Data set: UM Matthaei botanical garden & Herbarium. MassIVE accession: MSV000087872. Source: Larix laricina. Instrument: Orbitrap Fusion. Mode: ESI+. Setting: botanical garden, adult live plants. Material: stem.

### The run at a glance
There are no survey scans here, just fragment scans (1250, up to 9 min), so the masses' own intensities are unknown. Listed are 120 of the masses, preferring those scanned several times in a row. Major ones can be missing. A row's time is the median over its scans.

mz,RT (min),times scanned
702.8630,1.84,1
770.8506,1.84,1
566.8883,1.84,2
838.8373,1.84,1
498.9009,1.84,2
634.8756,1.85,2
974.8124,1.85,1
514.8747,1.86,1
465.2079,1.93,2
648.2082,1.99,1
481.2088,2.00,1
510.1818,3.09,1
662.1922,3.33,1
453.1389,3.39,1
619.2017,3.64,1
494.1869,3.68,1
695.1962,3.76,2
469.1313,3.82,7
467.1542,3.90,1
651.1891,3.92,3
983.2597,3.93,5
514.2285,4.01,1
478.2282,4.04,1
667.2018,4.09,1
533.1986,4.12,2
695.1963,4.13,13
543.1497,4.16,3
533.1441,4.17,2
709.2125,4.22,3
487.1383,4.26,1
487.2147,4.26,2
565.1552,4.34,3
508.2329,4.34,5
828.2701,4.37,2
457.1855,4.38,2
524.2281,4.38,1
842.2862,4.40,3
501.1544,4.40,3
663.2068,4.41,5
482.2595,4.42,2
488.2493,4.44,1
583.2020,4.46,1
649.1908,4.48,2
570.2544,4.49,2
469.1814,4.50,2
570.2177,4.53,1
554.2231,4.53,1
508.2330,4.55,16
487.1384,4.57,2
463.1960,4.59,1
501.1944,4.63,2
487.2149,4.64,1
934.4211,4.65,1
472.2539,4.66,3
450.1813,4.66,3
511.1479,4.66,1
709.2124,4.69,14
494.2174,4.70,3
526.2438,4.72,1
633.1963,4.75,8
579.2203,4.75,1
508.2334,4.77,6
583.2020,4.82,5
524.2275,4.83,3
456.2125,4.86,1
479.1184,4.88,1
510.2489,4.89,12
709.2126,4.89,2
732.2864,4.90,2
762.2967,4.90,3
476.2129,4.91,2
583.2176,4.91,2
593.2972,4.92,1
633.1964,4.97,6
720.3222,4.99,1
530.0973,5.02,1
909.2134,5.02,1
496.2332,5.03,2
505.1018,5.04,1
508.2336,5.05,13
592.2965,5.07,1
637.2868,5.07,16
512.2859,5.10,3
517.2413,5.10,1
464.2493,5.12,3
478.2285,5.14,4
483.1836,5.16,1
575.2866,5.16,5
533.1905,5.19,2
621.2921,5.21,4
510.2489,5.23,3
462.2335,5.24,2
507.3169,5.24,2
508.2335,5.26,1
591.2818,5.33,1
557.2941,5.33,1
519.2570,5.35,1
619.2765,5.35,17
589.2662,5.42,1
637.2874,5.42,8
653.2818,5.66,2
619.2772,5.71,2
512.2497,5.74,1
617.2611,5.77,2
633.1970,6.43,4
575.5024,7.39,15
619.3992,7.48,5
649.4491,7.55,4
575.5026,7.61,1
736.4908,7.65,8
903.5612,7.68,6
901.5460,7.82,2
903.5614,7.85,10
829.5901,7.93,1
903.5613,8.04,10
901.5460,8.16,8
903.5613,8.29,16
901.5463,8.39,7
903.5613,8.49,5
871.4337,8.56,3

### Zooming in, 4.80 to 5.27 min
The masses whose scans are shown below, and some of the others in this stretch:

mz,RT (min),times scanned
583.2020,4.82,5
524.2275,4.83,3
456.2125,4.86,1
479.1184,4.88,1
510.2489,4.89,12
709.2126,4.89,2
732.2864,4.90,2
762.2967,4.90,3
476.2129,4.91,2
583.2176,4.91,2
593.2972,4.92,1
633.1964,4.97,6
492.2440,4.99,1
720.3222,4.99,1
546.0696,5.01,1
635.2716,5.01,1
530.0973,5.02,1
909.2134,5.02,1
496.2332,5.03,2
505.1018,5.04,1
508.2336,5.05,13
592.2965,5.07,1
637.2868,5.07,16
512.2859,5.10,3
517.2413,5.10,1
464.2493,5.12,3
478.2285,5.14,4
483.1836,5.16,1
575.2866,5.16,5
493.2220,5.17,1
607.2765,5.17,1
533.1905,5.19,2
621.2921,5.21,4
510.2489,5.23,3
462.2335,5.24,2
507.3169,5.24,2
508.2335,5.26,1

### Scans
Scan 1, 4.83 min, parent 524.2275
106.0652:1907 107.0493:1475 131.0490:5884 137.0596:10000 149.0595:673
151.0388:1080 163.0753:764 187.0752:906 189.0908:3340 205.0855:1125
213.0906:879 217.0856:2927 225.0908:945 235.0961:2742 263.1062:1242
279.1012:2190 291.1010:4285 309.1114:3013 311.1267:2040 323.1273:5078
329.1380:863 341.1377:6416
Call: Likely formula C29H33NO8 ([M+H]+, ion C29H34NO8+).
Annotated peaks: m/z 106.0652 C7H8N+; m/z 107.0493 C7H7O+; m/z 131.0490 C9H7O+; m/z 137.0596 C8H9O2+; m/z 149.0595 C9H9O2+; m/z 151.0388 C8H7O3+; m/z 163.0753 C10H11O2+; m/z 187.0752 C12H11O2+; m/z 189.0908 C12H13O2+; m/z 205.0855 C12H13O3+; m/z 213.0906 C14H13O2+; m/z 217.0856 C13H13O3+; m/z 225.0908 C15H13O2+; m/z 235.0961 C13H15O4+; m/z 263.1062 C18H15O2+; m/z 279.1012 C18H15O3+; m/z 291.1010 C19H15O3+; m/z 309.1114 C19H17O4+; m/z 311.1267 C19H19O4+; m/z 323.1273 C20H19O4+; m/z 329.1380 C19H21O5+ (C10H13NO3 lost); m/z 341.1377 C20H21O5+ (C9H13NO3 lost)

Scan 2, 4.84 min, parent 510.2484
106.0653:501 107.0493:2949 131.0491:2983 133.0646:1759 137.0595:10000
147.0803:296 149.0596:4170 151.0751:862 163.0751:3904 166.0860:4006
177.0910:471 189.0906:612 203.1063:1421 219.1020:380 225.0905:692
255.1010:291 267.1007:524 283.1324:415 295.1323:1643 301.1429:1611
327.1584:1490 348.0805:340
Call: Likely formula C29H35NO7 ([M+H]+, ion C29H36NO7+).
Annotated peaks: m/z 106.0653 C7H8N+; m/z 107.0493 C7H7O+; m/z 131.0491 C9H7O+; m/z 133.0646 C9H9O+; m/z 137.0595 C8H9O2+; m/z 149.0596 C9H9O2+; m/z 151.0751 C9H11O2+; m/z 163.0751 C10H11O2+; m/z 166.0860 C9H12NO2+; m/z 177.0910 C11H13O2+; m/z 189.0906 C12H13O2+; m/z 203.1063 C13H15O2+; m/z 225.0905 C15H13O2+; m/z 267.1007 C17H15O3+; m/z 283.1324 C18H19O3+; m/z 295.1323 C19H19O3+; m/z 301.1429 C18H21O4+; m/z 327.1584 C20H23O4+ (C9H13NO3 lost)
Candidates for C29H35NO7 [M+H]+, with the chance of each: COc1cc(CC(CO)C(COC(=O)CC(N)c2ccccc2)Cc2ccc(O)c(OC)c2)ccc1O (in silico) 22%; other 78%

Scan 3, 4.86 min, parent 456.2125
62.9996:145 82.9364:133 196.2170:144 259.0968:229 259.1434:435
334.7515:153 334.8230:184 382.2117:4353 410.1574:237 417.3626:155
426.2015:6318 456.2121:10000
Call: Ion formula C24H30N3O6+; adduct and structure open. This scan alone may not settle the call.
Annotated peaks: m/z 259.1434 C15H19N2O2+ (C9H11NO4 lost); m/z 382.2117 C22H28N3O3+ (C2H2O3 lost); m/z 426.2015 C23H28N3O5+ (CH2O lost); m/z 456.2121 C24H30N3O6+ (precursor)

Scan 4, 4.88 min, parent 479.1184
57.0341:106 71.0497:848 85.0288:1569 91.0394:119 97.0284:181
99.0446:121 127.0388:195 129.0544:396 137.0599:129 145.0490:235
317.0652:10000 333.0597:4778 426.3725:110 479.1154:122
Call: Level 3: C22H22O12 | [M+H]+ | Isorhamnetin-3-O-glucoside or isomer | COc1cc(-c2oc3cc(O)cc(O)c3c(=O)c2OC2OC(CO)C(O)C(O)C2O)ccc1O Alternative with the same formula: Rhamnetin 3-galactoside (COc1cc(O)c2c(=O)c(OC3OC(CO)C(O)C(O)C3O)c(-c3ccc(O)c(O)c3)oc2c1). Class: Flavonoids.
Annotated peaks: m/z 85.0288 C4H5O2+; m/z 91.0394 C3H7O3+; m/z 97.0284 C5H5O2+; m/z 99.0446 C5H7O2+; m/z 127.0388 C6H7O3+; m/z 145.0490 C6H9O4+; m/z 317.0652 C16H13O7+ (C6H10O5 lost); m/z 479.1154 C22H23O12+ (precursor)

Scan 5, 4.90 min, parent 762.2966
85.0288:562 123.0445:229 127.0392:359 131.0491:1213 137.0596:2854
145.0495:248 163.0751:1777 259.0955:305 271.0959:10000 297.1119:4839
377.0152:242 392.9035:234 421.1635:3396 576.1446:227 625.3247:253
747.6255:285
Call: Tentative composition C37H48NO16+. This scan alone may not settle the call.
Annotated peaks: m/z 85.0288 C4H5O2+; m/z 131.0491 C9H7O+; m/z 137.0596 C8H9O2+; m/z 163.0751 C10H11O2+; m/z 271.0959 C16H15O4+; m/z 297.1119 C18H17O4+; m/z 421.1635 C25H25O6+

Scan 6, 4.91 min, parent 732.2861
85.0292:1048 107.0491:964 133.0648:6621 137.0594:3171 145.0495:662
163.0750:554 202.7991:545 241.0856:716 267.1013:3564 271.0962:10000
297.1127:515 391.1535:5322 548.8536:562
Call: Likely formula C36H42O15 ([M+NH4]+, ion C36H46NO15+). This scan alone may not settle the call.
Annotated peaks: m/z 85.0292 C4H5O2+; m/z 107.0491 C7H7O+; m/z 133.0648 C9H9O+; m/z 137.0594 C8H9O2+; m/z 145.0495 C6H9O4+; m/z 163.0750 C10H11O2+; m/z 241.0856 C15H13O3+; m/z 267.1013 C17H15O3+; m/z 271.0962 C16H15O4+; m/z 297.1127 C18H17O4+; m/z 391.1535 C24H23O5+

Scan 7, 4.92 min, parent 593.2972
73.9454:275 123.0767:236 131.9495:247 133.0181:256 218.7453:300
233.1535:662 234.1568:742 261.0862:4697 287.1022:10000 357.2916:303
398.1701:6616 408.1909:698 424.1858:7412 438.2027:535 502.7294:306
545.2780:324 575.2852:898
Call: Tentative composition C32H41N4O7+.
Annotated peaks: m/z 233.1535 C15H21O2+; m/z 261.0862 C13H13N2O4+; m/z 287.1022 C15H15N2O4+; m/z 398.1701 C21H24N3O5+ (C11H17NO2 lost); m/z 408.1909 C23H26N3O4+ (C9H15NO3 lost); m/z 424.1858 C23H26N3O5+ (C9H15NO2 lost); m/z 438.2027 C24H28N3O5+ (C8H13NO2 lost); m/z 575.2852 C32H39N4O6+ (H2O lost)

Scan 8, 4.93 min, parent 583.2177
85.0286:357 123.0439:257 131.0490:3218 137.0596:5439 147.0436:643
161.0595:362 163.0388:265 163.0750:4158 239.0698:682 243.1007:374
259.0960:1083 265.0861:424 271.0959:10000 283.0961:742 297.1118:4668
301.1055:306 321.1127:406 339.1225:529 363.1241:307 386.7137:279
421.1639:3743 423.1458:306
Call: Tentative composition C31H35O11+.
Annotated peaks: m/z 131.0490 C9H7O+; m/z 137.0596 C8H9O2+; m/z 147.0436 C9H7O2+; m/z 163.0750 C10H11O2+; m/z 239.0698 C15H11O3+; m/z 259.0960 C15H15O4+; m/z 265.0861 C17H13O3+; m/z 271.0959 C16H15O4+; m/z 283.0961 C17H15O4+; m/z 297.1118 C18H17O4+; m/z 321.1127 C20H17O4+; m/z 339.1225 C20H19O5+; m/z 421.1639 C25H25O6+ (C6H10O5 lost)

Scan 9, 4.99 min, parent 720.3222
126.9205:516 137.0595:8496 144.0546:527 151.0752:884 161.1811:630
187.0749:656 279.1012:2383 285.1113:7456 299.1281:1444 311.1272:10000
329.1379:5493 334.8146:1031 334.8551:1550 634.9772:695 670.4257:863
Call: Likely formula C36H46O14 ([M+NH4]+, ion C36H50NO14+).
Annotated peaks: m/z 137.0595 C8H9O2+; m/z 151.0752 C9H11O2+; m/z 187.0749 C12H11O2+; m/z 279.1012 C18H15O3+; m/z 285.1113 C17H17O4+; m/z 299.1281 C18H19O4+; m/z 311.1272 C19H19O4+; m/z 329.1379 C19H21O5+

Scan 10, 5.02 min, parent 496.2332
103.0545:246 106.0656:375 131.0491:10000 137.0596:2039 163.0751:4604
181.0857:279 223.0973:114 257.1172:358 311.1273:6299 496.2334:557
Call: Tentative composition C28H34NO7+.
Annotated peaks: m/z 131.0491 C9H7O+; m/z 137.0596 C8H9O2+; m/z 163.0751 C10H11O2+; m/z 311.1273 C19H19O4+ (C9H15NO3 lost); m/z 496.2334 C28H34NO7+ (precursor)

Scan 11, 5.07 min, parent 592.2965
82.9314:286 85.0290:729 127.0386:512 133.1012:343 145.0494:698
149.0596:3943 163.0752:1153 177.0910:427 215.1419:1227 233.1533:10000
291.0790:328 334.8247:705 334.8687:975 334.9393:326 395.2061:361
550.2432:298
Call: Likely formula C27H42O13 ([M+NH4]+, ion C27H46NO13+).
Annotated peaks: m/z 85.0290 C4H5O2+; m/z 127.0386 C6H7O3+; m/z 145.0494 C6H9O4+; m/z 149.0596 C9H9O2+; m/z 163.0752 C10H11O2+; m/z 177.0910 C11H13O2+; m/z 233.1533 C15H21O2+
Candidates for C27H42O13 [M+NH4]+, with the chance of each: Cc1cc2c(c(O)c1OC1OC(CO)C(O)C(O)C1O)C(C)C(OC1OC(CO)C(O)C(O)C1O)CC2C(C)C 18%; other 82%

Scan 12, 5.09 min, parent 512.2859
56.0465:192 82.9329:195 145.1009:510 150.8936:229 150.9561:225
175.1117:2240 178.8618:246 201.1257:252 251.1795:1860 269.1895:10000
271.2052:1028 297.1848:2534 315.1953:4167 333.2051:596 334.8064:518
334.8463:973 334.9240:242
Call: Likely formula C26H38O9 ([M+NH4]+, ion C26H42NO9+).
Annotated peaks: m/z 145.1009 C11H13+; m/z 175.1117 C12H15O+; m/z 251.1795 C19H23+; m/z 269.1895 C19H25O+; m/z 271.2052 C19H27O+; m/z 315.1953 C20H27O3+ (C6H15NO6 lost); m/z 333.2051 C20H29O4+ (C6H13NO5 lost)

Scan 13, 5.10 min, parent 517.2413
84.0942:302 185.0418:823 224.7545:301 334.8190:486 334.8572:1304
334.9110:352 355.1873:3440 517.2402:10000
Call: Elutes with scan 12, and together they fit one molecule, C26H38O9, as [M+NH4]+ there and [M+Na]+ here. That would make the ion C26H38NaO9+.
Annotated peaks: m/z 185.0418 C6H10NaO5+; m/z 355.1873 C20H28NaO4+ (C6H10O5 lost); m/z 517.2402 C26H38NaO9+ (precursor)

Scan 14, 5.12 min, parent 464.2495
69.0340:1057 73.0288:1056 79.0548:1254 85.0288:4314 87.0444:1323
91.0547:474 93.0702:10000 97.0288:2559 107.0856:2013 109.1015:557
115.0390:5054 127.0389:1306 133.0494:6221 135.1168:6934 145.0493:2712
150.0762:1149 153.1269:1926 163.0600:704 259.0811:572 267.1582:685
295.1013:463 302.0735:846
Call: Likely formula C21H34O10 ([M+NH4]+, ion C21H38NO10+). Class: Prenol lipids.
Annotated peaks: m/z 69.0340 C4H5O+; m/z 73.0288 C3H5O2+; m/z 79.0548 C6H7+; m/z 85.0288 C4H5O2+; m/z 87.0444 C4H7O2+; m/z 91.0547 C7H7+; m/z 93.0702 C7H9+; m/z 97.0288 C5H5O2+; m/z 107.0856 C8H11+; m/z 109.1015 C8H13+; m/z 115.0390 C5H7O3+; m/z 127.0389 C6H7O3+; m/z 133.0494 C5H9O4+; m/z 135.1168 C10H15+; m/z 145.0493 C6H9O4+; m/z 150.0762 C5H12NO4+; m/z 153.1269 C10H17O+; m/z 163.0600 C6H11O5+; m/z 259.0811 C11H15O7+; m/z 267.1582 C15H23O4+ (C6H15NO6 lost); m/z 295.1013 C11H19O9+ (C10H19NO lost)
Candidates for C21H34O10 [M+NH4]+, with the chance of each: CC1(C)C2CC=C(COC3OC(COC4OCC(O)(CO)C4O)C(O)C(O)C3O)C1C2 7%; CC1(C)C2CC=C(COC3OC(COC4OC(CO)C(O)C4O)C(O)C(O)C3O)C1C2 6%; CC1(C)C2C=C(COC3OC(COC4OCC(O)(CO)C4O)C(O)C(O)C3O)CC1C2 6%; CC1(C)C2CC=C(COC3OC(COC4OCC(O)C(O)C4O)C(O)C(O)C3O)C1C2 5%; other 76%

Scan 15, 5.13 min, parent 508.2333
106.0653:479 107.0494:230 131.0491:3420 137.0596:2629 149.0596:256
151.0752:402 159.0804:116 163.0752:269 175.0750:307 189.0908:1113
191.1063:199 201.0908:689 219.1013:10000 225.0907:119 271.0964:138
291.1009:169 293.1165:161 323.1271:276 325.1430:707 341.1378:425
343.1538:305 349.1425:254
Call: Ion formula C29H34NO7+; adduct and structure open.
Annotated peaks: m/z 106.0653 C7H8N+; m/z 131.0491 C9H7O+; m/z 137.0596 C8H9O2+; m/z 151.0752 C9H11O2+; m/z 189.0908 C12H13O2+; m/z 201.0908 C13H13O2+; m/z 219.1013 C13H15O3+; m/z 325.1430 C20H21O4+ (C9H13NO3 lost); m/z 341.1378 C20H21O5+ (C9H13NO2 lost)

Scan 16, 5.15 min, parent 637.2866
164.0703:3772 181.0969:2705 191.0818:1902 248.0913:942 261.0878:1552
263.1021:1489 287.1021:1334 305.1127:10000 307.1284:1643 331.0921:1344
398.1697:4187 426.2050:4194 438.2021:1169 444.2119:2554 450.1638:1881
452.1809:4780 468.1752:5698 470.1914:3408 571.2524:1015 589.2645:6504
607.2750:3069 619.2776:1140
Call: Likely formula C33H40N4O9 ([M+H]+, ion C33H41N4O9+). This scan alone may not settle the call.
Annotated peaks: m/z 164.0703 C9H10NO2+; m/z 181.0969 C9H13N2O2+; m/z 191.0818 C10H11N2O2+; m/z 248.0913 C13H14NO4+; m/z 261.0878 C13H13N2O4+; m/z 263.1021 C13H15N2O4+; m/z 287.1021 C15H15N2O4+; m/z 305.1127 C15H17N2O5+; m/z 307.1284 C15H19N2O5+; m/z 331.0921 C16H15N2O6+; m/z 398.1697 C21H24N3O5+; m/z 438.2021 C24H28N3O5+ (C9H13NO4 lost); m/z 444.2119 C23H30N3O6+ (C10H11NO3 lost); m/z 450.1638 C21H26N2O9+•; m/z 452.1809 C24H26N3O6+ (C9H15NO3 lost); m/z 468.1752 C24H26N3O7+ (C9H15NO2 lost); m/z 470.1914 C24H28N3O7+ (C9H13NO2 lost); m/z 571.2524 C29H37N3O9+•; m/z 589.2645 C32H37N4O7+ (CH4O2 lost); m/z 607.2750 C32H39N4O8+ (CH2O lost); m/z 619.2776 C33H39N4O8+ (H2O lost)

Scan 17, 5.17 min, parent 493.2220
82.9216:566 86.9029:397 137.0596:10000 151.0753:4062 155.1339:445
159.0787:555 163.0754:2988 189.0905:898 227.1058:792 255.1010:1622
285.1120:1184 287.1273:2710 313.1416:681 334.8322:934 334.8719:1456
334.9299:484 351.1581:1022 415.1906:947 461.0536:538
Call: Tentative composition C29H33O7+.
Annotated peaks: m/z 137.0596 C8H9O2+; m/z 151.0753 C9H11O2+; m/z 163.0754 C10H11O2+; m/z 189.0905 C12H13O2+; m/z 227.1058 C15H15O2+; m/z 255.1010 C16H15O3+; m/z 285.1120 C17H17O4+; m/z 287.1273 C17H19O4+; m/z 351.1581 C22H23O4+ (C7H10O3 lost); m/z 415.1906 C27H27O4+ (C2H6O3 lost)

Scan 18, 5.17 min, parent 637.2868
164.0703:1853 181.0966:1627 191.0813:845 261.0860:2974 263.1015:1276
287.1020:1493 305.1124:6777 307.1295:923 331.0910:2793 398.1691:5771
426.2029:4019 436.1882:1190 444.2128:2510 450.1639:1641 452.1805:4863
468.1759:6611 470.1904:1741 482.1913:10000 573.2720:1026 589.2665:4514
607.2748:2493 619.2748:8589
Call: Likely formula C33H40N4O9 ([M+H]+, ion C33H41N4O9+). Class: Tetrapyrroles and derivatives. This scan alone may not settle the call.
Annotated peaks: m/z 164.0703 C9H10NO2+; m/z 181.0966 C9H13N2O2+; m/z 191.0813 C10H11N2O2+; m/z 261.0860 C13H13N2O4+; m/z 263.1015 C13H15N2O4+; m/z 287.1020 C15H15N2O4+; m/z 305.1124 C15H17N2O5+; m/z 307.1295 C15H19N2O5+; m/z 331.0910 C13H17NO9+•; m/z 398.1691 C18H26N2O8+•; m/z 426.2029 C23H28N3O5+; m/z 436.1882 C24H26N3O5+; m/z 444.2128 C23H30N3O6+ (C10H11NO3 lost); m/z 450.1639 C21H26N2O9+•; m/z 452.1805 C24H26N3O6+ (C9H15NO3 lost); m/z 468.1759 C24H26N3O7+ (C9H15NO2 lost); m/z 470.1904 C24H28N3O7+ (C9H13NO2 lost); m/z 482.1913 C25H28N3O7+ (C8H13NO2 lost); m/z 573.2720 C32H37N4O6+ (CH2O2 + H2O lost); m/z 589.2665 C32H37N4O7+ (CH4O2 lost); m/z 607.2748 C32H39N4O8+ (CH2O lost); m/z 619.2748 C33H39N4O8+ (H2O lost)

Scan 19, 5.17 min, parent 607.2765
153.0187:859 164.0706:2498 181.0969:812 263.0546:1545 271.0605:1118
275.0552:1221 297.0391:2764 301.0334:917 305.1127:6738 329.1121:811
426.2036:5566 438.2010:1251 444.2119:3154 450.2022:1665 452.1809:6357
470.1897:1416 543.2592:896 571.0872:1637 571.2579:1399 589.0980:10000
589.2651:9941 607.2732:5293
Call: Likely formula C32H38N4O8 ([M+H]+, ion C32H39N4O8+). This scan alone may not settle the call.
Annotated peaks: m/z 153.0187 C7H5O4+; m/z 164.0706 C9H10NO2+; m/z 181.0969 C9H13N2O2+; m/z 263.0546 C13H11O6+; m/z 297.0391 C16H9O6+; m/z 305.1127 C15H17N2O5+; m/z 329.1121 C17H17N2O5+; m/z 426.2036 C23H28N3O5+ (C9H11NO3 lost); m/z 438.2010 C24H28N3O5+ (C8H11NO3 lost); m/z 444.2119 C23H30N3O6+ (C9H9NO2 lost); m/z 450.2022 C25H28N3O5+ (C7H11NO3 lost); m/z 452.1809 C24H26N3O6+ (C8H13NO2 lost); m/z 543.2592 C31H35N4O5+ (CH2O2 + H2O lost); m/z 571.2579 C32H35N4O6+ (2 H2O lost); m/z 589.2651 C32H37N4O7+ (H2O lost); m/z 607.2732 C32H39N4O8+ (precursor)

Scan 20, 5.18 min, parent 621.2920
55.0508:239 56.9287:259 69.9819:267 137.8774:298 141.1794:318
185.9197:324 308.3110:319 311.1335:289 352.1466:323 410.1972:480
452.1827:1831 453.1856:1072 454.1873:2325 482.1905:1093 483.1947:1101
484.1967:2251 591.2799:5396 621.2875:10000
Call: Likely formula C32H44O12 ([M+H]+, ion C32H45O12+). Class: Steroids and steroid derivatives. This scan alone may not settle the call.
Annotated peaks: m/z 311.1335 C12H23O9+; m/z 484.1967 C23H32O11+•; m/z 591.2799 C31H43O11+ (CH2O lost); m/z 621.2875 C32H45O12+ (precursor)
Candidates for C32H44O12 [M+H]+, with the chance of each: Lanceotoxin A, CC(=O)OC12CCC3C(CCC4(C)C(c5ccc(=O)oc5)CCC34O)C1(C=O)CCC(OC(=O)C(O)C(O)C(O)C(C)O)C2 7%; CC(=O)OC1C(O)C(CO)OC(OC2CCC3(C=O)C4CCC5(C)C(c6ccc(=O)oc6)CCC5(O)C4CCC3(O)C2)C1O (in silico) 4%; other 89%

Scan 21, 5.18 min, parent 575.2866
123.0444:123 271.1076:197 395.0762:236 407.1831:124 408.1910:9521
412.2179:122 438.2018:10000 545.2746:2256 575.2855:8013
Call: Tentative composition C32H39N4O6+.
Annotated peaks: m/z 408.1910 C23H26N3O4+ (C9H13NO2 lost); m/z 438.2018 C24H28N3O5+ (C8H11NO lost); m/z 545.2746 C31H37N4O5+ (CH2O lost); m/z 575.2855 C32H39N4O6+ (precursor)

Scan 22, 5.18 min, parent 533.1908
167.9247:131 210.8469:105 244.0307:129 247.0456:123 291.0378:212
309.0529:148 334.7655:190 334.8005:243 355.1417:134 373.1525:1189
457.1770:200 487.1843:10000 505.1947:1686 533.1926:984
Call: Neutral losses: CO to 505.1947, CH2O2 to 487.1843.

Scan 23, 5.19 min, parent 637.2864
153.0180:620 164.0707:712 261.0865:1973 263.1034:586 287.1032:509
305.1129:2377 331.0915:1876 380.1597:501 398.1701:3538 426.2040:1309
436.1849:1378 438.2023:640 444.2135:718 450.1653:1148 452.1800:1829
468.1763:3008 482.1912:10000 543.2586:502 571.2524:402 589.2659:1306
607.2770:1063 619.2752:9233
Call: Tentative composition C33H41N4O9+.
Annotated peaks: m/z 153.0180 C7H5O4+; m/z 164.0707 C9H10NO2+; m/z 261.0865 C13H13N2O4+; m/z 263.1034 C13H15N2O4+; m/z 287.1032 C15H15N2O4+; m/z 305.1129 C15H17N2O5+; m/z 331.0915 C16H15N2O6+; m/z 380.1597 C21H22N3O4+; m/z 398.1701 C21H24N3O5+; m/z 426.2040 C23H28N3O5+; m/z 438.2023 C24H28N3O5+ (C9H13NO4 lost); m/z 444.2135 C23H30N3O6+ (C10H11NO3 lost); m/z 450.1653 C24H24N3O6+ (C9H17NO3 lost); m/z 468.1763 C24H26N3O7+ (C9H15NO2 lost); m/z 482.1912 C25H28N3O7+ (C8H13NO2 lost); m/z 589.2659 C32H37N4O7+ (CH4O2 lost); m/z 607.2770 C32H39N4O8+ (CH2O lost); m/z 619.2752 C33H39N4O8+ (H2O lost)

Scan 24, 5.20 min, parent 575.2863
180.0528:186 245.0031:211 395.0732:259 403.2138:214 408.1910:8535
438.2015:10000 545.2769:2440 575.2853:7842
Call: Tentative composition C32H39N4O6+.
Annotated peaks: m/z 408.1910 C23H26N3O4+ (C9H13NO2 lost); m/z 438.2015 C24H28N3O5+ (C8H11NO lost); m/z 545.2769 C31H37N4O5+ (CH2O lost); m/z 575.2853 C32H39N4O6+ (precursor)

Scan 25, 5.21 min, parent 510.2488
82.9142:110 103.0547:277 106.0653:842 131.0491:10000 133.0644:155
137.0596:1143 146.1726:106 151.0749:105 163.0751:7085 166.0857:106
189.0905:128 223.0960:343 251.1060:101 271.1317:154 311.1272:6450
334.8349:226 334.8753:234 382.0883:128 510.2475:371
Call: Tentative composition C29H36NO7+. Another ion of the same compound would help confirm this.
Annotated peaks: m/z 131.0491 C9H7O+; m/z 137.0596 C8H9O2+; m/z 163.0751 C10H11O2+; m/z 311.1272 C19H19O4+ (C10H17NO3 lost); m/z 510.2475 C29H36NO7+ (precursor)

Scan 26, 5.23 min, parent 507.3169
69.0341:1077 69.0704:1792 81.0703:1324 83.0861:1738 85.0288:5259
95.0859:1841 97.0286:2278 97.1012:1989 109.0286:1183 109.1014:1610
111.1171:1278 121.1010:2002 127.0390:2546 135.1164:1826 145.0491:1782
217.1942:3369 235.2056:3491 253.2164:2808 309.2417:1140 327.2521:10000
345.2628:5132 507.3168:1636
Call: Tentative composition C25H47O10+.
Annotated peaks: m/z 69.0341 C4H5O+; m/z 69.0704 C5H9+; m/z 81.0703 C6H9+; m/z 83.0861 C6H11+; m/z 85.0288 C4H5O2+; m/z 95.0859 C7H11+; m/z 97.0286 C5H5O2+; m/z 97.1012 C7H13+; m/z 109.0286 C6H5O2+; m/z 109.1014 C8H13+; m/z 111.1171 C8H15+; m/z 121.1010 C9H13+; m/z 127.0390 C6H7O3+; m/z 135.1164 C10H15+; m/z 145.0491 C6H9O4+; m/z 217.1942 C16H25+; m/z 235.2056 C16H27O+; m/z 253.2164 C16H29O2+; m/z 309.2417 C19H33O3+ (C6H14O7 lost); m/z 327.2521 C19H35O4+ (C6H12O6 lost); m/z 345.2628 C19H37O5+ (C6H10O5 lost); m/z 507.3168 C25H47O10+ (precursor)

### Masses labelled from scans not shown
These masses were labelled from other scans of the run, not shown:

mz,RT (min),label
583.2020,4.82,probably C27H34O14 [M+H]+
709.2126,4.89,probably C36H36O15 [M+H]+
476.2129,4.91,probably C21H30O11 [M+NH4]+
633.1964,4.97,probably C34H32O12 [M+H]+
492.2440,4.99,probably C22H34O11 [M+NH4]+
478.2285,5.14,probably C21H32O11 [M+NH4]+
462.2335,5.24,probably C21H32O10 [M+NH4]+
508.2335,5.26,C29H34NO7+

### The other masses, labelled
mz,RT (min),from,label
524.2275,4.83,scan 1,probably C29H33NO8 [M+H]+
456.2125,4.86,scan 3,probably C24H30N3O6+
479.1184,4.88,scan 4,"tentatively Isorhamnetin-3-O-glucoside or an isomer, C22H22O12 [M+H]+"
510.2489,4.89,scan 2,probably C29H35NO7 [M+H]+
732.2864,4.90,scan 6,probably C36H42O15 [M+NH4]+
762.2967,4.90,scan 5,tentatively C37H48NO16+
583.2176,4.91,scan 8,tentatively C31H35O11+
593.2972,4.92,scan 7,tentatively C32H41N4O7+
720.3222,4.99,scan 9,probably C36H46O14 [M+NH4]+
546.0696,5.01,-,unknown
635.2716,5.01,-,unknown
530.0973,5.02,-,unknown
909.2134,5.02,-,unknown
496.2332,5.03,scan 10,tentatively C28H34NO7+
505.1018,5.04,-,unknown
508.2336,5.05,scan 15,C29H34NO7+
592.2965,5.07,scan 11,probably C27H42O13 [M+NH4]+
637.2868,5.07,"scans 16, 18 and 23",probably C33H40N4O9 [M+H]+
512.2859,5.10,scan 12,probably C26H38O9 [M+NH4]+
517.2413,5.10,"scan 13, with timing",probably [M+Na]+ of the molecule that gives 512.2859 (C26H38O9)
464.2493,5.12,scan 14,probably C21H34O10 [M+NH4]+
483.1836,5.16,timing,probably [M+Na]+ of the molecule that gives 478.2285 (C21H32O11)
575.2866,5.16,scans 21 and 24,tentatively C32H39N4O6+
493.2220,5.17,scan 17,tentatively C29H33O7+
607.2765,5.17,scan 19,probably C32H38N4O8 [M+H]+
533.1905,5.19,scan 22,unknown
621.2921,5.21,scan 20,probably C32H44O12 [M+H]+
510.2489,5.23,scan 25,tentatively C29H36NO7+
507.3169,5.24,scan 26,tentatively C25H47O10+

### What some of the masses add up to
- At 5.10 min, 2 masses probably come from one molecule, C26H38O9: 512.2859 [M+NH4]+ and 517.2413 [M+Na]+.
- At 5.14 min, 2 masses probably come from one molecule, C21H32O11: 478.2285 [M+NH4]+ and 483.1836 [M+Na]+.